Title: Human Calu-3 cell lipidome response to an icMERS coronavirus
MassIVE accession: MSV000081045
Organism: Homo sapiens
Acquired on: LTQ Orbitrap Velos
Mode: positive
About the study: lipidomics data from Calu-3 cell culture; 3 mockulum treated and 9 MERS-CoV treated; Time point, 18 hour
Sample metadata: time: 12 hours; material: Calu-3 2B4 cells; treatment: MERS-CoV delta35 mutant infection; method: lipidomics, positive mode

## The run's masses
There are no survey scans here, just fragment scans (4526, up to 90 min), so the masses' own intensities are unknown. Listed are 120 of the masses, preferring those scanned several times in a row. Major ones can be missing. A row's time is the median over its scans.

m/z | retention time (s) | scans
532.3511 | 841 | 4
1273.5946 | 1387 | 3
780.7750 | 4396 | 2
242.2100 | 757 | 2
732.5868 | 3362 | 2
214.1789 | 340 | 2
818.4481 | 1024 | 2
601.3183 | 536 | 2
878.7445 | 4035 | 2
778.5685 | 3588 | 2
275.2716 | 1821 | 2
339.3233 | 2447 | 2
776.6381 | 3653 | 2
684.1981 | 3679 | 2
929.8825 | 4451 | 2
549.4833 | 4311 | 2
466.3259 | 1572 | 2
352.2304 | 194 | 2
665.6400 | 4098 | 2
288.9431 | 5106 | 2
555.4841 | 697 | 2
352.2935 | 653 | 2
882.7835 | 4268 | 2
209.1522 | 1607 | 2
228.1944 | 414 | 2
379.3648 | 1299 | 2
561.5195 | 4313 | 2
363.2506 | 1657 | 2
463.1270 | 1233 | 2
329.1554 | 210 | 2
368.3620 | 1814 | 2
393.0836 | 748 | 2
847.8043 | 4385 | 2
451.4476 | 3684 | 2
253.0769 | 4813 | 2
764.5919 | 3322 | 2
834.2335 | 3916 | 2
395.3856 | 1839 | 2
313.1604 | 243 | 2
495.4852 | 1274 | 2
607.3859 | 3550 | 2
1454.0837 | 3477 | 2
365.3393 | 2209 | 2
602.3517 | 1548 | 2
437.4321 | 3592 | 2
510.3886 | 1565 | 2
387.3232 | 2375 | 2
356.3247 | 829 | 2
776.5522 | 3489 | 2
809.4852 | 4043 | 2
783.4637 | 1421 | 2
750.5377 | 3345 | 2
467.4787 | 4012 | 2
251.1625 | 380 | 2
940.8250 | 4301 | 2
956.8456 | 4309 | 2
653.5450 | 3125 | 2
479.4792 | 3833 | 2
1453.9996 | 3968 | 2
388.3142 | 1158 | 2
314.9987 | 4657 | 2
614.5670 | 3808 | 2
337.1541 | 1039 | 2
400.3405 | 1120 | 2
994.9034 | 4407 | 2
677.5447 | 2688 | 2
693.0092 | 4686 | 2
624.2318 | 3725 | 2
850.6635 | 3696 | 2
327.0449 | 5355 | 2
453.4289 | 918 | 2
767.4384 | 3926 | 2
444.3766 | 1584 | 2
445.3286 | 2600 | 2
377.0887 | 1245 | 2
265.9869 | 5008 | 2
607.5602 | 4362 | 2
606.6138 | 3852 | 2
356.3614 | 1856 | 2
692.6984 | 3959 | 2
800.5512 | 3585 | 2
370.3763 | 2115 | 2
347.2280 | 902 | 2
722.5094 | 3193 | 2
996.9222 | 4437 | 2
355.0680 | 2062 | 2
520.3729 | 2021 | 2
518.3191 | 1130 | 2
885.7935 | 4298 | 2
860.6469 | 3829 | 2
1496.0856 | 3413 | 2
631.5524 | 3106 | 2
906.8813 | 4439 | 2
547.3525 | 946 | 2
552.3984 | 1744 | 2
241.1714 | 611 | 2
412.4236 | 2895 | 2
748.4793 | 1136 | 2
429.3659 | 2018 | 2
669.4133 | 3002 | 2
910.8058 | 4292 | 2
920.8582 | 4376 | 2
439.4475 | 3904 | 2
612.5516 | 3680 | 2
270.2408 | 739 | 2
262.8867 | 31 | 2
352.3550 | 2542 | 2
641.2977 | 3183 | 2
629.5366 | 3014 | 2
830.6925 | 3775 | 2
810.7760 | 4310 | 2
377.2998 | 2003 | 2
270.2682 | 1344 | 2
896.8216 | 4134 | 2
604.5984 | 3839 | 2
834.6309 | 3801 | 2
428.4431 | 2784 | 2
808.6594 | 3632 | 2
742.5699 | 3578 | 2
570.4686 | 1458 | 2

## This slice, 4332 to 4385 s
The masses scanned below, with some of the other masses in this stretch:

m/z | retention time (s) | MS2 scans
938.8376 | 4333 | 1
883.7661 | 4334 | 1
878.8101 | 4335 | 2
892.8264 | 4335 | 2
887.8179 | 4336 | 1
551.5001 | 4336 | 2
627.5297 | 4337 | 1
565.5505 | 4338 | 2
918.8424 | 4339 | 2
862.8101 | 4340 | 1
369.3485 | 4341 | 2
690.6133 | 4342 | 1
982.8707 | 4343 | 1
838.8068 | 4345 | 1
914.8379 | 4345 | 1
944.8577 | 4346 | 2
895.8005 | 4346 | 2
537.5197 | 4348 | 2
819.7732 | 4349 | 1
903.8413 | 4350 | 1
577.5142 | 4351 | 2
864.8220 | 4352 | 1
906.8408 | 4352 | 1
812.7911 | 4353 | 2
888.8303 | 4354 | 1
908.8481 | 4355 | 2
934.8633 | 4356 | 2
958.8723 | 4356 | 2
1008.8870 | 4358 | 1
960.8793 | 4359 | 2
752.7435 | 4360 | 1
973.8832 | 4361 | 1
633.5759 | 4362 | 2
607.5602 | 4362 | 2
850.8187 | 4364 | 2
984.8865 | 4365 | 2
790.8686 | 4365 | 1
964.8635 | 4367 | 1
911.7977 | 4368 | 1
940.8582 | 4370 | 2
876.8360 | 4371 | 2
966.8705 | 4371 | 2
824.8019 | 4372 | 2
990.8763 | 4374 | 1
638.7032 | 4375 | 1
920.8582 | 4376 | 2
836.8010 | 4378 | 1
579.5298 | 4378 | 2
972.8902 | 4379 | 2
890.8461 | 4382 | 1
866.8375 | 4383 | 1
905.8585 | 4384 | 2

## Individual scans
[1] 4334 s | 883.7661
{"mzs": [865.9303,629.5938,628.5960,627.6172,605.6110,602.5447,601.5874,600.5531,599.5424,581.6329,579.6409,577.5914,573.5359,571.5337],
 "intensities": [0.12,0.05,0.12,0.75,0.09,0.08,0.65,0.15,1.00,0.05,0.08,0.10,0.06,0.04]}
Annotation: Composition C55H104NaO6+; not identified further. A better scan would help confirm this.

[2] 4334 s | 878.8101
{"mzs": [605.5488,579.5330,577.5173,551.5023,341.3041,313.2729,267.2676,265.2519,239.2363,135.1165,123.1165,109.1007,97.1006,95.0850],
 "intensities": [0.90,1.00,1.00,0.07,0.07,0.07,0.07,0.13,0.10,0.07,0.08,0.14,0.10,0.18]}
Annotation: Level 3: TG 52:1 | C55H104O6 | [M+NH4]+.
Peak assignments: 95.0850 C7H11+; 97.1006 C7H13+; 109.1007 C8H13+; 123.1165 C9H15+; 135.1165 C10H15+; 239.2363 C16H31O+; 265.2519 C18H33O+; 267.2676 C18H35O+; 313.2729 C19H37O3+; 341.3041 C21H41O3+; 551.5023 C35H67O4+; 577.5173 C37H69O4+; 579.5330 C37H71O4+; 605.5488 C39H73O4+

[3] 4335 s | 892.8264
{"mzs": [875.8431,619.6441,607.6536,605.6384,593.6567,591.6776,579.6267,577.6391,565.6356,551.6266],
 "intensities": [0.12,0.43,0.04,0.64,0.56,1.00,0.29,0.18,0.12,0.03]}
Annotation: Composition C56H110NO6+; not identified further. A better scan would help confirm this.

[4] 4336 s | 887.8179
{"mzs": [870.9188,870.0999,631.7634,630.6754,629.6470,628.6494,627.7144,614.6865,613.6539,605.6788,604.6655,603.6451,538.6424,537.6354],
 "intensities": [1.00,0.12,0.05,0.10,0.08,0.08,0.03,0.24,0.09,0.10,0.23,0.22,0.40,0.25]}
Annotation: Tentative composition C57H108NO5+. What was isolated is the M+1 isotope of that ion.

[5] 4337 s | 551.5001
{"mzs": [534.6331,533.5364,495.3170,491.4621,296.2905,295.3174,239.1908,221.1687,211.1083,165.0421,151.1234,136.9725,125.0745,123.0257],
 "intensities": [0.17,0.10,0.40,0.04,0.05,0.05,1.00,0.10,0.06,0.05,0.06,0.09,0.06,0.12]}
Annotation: Composition C35H67O4+; not identified further. A better scan would help confirm this.

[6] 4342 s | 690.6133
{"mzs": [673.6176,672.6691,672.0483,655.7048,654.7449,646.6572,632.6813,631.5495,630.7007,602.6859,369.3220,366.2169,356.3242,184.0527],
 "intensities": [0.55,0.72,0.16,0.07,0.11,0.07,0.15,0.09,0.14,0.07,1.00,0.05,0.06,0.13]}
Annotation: Tentative composition C47H80NO2+. A better scan would help confirm this.

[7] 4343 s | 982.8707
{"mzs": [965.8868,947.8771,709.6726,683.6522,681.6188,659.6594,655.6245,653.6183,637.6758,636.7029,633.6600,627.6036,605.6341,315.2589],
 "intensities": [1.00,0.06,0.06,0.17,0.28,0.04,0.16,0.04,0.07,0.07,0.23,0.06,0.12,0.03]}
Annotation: Tentative composition C63H116NO6+. Some main peaks are unassigned, so the spectrum may be mixed.

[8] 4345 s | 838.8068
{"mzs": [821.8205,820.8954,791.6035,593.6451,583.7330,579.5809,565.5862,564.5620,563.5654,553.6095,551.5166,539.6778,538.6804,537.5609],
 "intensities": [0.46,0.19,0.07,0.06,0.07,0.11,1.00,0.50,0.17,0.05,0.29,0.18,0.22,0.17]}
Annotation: Tentative composition C53H106NO5+. What was isolated is the M+2 isotope of that ion.

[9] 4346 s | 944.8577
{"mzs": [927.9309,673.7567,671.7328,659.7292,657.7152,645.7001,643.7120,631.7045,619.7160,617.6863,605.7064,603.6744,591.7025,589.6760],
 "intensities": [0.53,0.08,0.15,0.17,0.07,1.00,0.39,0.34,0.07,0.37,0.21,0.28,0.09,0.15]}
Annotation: Tentative composition C60H114NO6+.

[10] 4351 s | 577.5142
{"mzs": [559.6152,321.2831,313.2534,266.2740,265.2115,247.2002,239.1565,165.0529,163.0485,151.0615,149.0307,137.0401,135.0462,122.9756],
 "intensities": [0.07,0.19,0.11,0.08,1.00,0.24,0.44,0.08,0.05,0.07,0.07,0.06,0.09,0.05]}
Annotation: Tentative composition C37H69O4+. A better scan would help confirm this.

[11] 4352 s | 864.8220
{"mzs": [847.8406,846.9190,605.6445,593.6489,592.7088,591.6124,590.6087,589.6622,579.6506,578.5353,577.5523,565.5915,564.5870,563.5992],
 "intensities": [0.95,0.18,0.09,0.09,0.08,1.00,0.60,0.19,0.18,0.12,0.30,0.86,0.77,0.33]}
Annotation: Tentative composition C55H108NO5+. What was isolated is the M+2 isotope of that ion.

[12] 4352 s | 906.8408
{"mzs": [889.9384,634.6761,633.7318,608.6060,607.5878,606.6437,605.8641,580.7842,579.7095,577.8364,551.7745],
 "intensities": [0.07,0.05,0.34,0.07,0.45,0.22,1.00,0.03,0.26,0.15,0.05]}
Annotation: Tentative composition C57H112NO6+.

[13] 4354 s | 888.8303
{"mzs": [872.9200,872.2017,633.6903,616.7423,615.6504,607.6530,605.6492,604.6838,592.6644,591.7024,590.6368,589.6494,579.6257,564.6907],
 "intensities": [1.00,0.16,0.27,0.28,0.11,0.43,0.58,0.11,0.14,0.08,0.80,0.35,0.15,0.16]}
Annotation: Tentative composition C57H110NO5+. A better scan would help confirm this.

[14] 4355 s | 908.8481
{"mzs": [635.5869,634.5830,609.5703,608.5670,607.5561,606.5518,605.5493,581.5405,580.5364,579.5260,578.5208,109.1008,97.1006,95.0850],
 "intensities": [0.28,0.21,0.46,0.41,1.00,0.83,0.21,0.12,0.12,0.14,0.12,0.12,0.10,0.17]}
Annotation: Composition C57H112NO6+; not identified further. What was isolated is the M+2 isotope of that ion.

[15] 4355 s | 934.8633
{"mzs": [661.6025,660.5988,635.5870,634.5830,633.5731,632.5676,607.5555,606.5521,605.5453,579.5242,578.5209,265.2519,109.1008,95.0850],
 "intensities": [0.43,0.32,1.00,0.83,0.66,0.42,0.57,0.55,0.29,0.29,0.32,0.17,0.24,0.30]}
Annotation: Composition C59H114NO6+; not identified further. What was isolated is the M+2 isotope of that ion.

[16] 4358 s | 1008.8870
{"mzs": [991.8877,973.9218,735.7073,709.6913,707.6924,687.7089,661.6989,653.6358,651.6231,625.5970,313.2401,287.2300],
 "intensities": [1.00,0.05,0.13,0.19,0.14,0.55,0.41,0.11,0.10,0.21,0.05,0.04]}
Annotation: Tentative composition C65H118NO6+. A better scan would help confirm this. Confidence 0.85.
Peak assignments: 707.6924 C49H89NO+•; 991.8877 C65H117NO5+•

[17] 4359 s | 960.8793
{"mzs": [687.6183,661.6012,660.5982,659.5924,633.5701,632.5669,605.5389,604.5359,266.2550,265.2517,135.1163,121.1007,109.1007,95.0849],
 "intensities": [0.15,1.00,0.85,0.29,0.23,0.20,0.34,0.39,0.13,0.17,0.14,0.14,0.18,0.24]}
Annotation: Composition C61H116NO6+; not identified further. What was isolated is the M+2 isotope of that ion.

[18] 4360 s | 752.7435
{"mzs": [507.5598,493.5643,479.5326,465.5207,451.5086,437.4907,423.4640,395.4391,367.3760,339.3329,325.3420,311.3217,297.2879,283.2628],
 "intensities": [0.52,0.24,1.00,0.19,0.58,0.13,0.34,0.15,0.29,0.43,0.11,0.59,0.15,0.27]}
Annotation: Tentative composition C48H98NO4+. Some main peaks are unassigned, so the spectrum may be mixed.

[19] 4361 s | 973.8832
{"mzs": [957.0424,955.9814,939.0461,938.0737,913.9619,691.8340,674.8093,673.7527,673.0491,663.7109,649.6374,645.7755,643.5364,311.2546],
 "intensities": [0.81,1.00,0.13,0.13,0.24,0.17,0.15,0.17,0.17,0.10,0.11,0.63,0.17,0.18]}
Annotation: Tentative composition C61H117N2O6+. This ion alone may not settle the call.

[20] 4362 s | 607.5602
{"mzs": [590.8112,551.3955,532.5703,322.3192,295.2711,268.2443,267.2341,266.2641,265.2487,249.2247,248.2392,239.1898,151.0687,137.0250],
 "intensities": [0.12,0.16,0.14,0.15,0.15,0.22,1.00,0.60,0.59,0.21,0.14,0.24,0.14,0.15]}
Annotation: Tentative composition C39H75O4+. A better scan would help confirm this.

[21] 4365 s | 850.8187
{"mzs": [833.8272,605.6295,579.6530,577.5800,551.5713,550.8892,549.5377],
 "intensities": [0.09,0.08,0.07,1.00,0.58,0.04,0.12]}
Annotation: Tentative composition C54H108NO5+. A better scan would help confirm this.

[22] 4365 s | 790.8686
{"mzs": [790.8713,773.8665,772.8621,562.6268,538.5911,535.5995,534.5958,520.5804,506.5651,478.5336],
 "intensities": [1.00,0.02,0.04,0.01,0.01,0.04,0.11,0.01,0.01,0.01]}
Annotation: Tentatively N,N-dioctadecyloctadecan-1-amine oxide, CCCCCCCCCCCCCCCCCC[N+]([O-])(CCCCCCCCCCCCCCCCCC)CCCCCCCCCCCCCCCCCC or a related isomer (C54H111NO, [M+H]+). Confidence 0.60.
Peak assignments: 478.5336 C33H68N+; 506.5651 C35H72N+; 520.5804 C36H74N+; 534.5958 C37H76N+; 538.5911 C36H76NO+; 562.6268 C39H80N+; 772.8621 C54H110N+ (loss of H2O); 790.8713 C54H112NO+ (precursor)

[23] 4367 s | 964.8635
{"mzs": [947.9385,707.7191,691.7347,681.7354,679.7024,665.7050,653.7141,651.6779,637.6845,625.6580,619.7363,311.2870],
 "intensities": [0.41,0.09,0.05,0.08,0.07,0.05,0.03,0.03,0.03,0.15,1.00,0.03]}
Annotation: Tentative composition C63H114NO5+. A better scan would help confirm this.

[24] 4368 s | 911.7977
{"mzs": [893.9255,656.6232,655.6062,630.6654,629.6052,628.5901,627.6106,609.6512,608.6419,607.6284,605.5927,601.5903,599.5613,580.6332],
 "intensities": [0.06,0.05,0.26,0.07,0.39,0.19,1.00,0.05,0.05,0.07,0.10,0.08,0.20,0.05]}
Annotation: Composition C57H108NaO6+; not identified further. A better scan would help confirm this.

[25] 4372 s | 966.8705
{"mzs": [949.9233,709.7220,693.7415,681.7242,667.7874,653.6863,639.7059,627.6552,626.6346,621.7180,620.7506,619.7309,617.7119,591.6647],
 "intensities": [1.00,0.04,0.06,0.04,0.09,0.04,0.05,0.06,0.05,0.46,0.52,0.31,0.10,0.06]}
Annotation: Tentative composition C63H114NO5+. What was isolated is the M+2 isotope of that ion.

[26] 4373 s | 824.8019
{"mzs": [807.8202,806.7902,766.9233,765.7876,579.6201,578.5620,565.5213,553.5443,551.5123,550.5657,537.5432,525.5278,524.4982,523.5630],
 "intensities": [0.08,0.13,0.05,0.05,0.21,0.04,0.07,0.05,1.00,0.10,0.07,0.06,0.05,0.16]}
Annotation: Tentative composition C52H106NO5+. A better scan would help confirm this.

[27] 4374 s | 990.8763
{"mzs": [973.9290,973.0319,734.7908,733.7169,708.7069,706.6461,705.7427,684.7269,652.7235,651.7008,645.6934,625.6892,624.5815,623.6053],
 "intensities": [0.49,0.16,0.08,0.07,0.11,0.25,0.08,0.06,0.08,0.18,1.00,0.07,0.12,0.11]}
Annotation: Tentative composition C65H116NO5+. A better scan would help confirm this.

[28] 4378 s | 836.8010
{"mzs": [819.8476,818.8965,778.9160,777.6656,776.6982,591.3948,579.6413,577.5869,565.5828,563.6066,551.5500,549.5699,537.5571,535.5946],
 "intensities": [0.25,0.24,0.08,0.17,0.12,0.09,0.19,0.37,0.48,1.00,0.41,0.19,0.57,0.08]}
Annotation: Tentative composition C53H106NO5+.

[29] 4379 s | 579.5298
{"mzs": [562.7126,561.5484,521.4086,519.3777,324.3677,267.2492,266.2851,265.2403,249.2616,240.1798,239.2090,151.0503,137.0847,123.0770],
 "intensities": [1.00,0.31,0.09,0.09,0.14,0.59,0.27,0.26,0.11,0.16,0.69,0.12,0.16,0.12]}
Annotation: Composition C37H71O4+; not identified further. A better scan would help confirm this.

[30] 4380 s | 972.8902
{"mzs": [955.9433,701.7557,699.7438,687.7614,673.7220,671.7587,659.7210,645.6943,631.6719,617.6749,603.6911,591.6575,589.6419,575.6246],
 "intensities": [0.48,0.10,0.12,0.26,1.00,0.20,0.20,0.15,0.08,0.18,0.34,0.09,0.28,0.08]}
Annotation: Tentative composition C62H118NO6+.

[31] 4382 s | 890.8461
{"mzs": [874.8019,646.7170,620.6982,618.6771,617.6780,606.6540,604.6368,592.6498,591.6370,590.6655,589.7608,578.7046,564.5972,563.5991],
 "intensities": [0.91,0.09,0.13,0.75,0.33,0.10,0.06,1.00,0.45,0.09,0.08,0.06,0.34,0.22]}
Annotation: Tentative composition C57H112NO5+.

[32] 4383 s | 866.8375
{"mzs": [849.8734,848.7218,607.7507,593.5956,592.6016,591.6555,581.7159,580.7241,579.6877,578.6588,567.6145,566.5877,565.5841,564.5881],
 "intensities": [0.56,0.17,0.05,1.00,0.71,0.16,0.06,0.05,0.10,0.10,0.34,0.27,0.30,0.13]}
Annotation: Tentative composition C55H110NO5+. What was isolated is the M+2 isotope of that ion.

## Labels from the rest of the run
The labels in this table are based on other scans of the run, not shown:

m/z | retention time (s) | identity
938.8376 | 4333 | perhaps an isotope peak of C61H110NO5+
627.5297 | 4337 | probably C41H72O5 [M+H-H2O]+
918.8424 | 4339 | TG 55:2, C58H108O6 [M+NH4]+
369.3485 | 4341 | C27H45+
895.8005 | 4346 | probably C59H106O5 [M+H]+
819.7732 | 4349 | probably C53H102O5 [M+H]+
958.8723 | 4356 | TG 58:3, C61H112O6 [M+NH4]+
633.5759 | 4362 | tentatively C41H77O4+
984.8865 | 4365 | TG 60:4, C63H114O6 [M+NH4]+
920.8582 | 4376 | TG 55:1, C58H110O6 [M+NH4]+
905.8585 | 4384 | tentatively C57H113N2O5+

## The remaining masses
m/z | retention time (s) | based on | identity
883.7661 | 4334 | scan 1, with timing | probably [M+Na]+ of the molecule that gives 878.8101 (TG 52:1)
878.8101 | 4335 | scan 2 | TG 52:1, C55H104O6 [M+NH4]+
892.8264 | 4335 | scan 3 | probably C56H110NO6+
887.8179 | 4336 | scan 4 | perhaps an isotope peak of C57H108NO5+
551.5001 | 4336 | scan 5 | probably C35H67O4+
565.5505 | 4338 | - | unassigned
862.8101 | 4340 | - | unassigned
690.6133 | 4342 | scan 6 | tentatively C47H80NO2+
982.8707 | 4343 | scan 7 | tentatively C63H116NO6+ (the spectrum may be mixed)
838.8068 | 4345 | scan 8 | perhaps an isotope peak of C53H106NO5+
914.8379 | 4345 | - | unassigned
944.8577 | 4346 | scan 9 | tentatively C60H114NO6+
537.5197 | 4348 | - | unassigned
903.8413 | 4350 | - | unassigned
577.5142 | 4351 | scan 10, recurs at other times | tentatively C37H69O4+ (perhaps background, or a peak's tail)
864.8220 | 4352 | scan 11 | perhaps an isotope peak of C55H108NO5+
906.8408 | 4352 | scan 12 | tentatively C57H112NO6+
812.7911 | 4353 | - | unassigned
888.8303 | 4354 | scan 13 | tentatively C57H110NO5+
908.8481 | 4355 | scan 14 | perhaps an isotope peak of C57H112NO6+
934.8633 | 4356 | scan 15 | perhaps an isotope peak of C59H114NO6+
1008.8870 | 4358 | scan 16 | tentatively C65H118NO6+
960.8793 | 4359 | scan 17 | perhaps an isotope peak of C61H116NO6+
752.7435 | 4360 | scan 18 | tentatively C48H98NO4+ (the spectrum may be mixed)
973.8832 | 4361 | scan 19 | tentatively C61H117N2O6+
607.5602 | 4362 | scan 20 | tentatively C39H75O4+
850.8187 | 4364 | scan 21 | tentatively C54H108NO5+
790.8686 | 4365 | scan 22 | tentatively N,N-dioctadecyloctadecan-1-amine oxide or an isomer, C54H111NO [M+H]+, usually a lab contaminant
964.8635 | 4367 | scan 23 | tentatively C63H114NO5+
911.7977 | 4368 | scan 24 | probably C57H108NaO6+
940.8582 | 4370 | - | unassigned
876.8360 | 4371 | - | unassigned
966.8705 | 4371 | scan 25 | perhaps an isotope peak of C63H114NO5+
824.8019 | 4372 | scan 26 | tentatively C52H106NO5+
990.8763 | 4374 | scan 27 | tentatively C65H116NO5+
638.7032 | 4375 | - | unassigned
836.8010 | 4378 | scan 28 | tentatively C53H106NO5+
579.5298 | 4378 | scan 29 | probably C37H71O4+
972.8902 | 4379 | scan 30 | tentatively C62H118NO6+
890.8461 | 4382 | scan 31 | tentatively C57H112NO5+
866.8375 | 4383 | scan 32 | perhaps an isotope peak of C55H110NO5+

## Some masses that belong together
- At 4335 s, 2 masses probably come from one molecule, TG 52:1 (C55H104O6): 878.8101 [M+NH4]+ and 883.7661 [M+Na]+.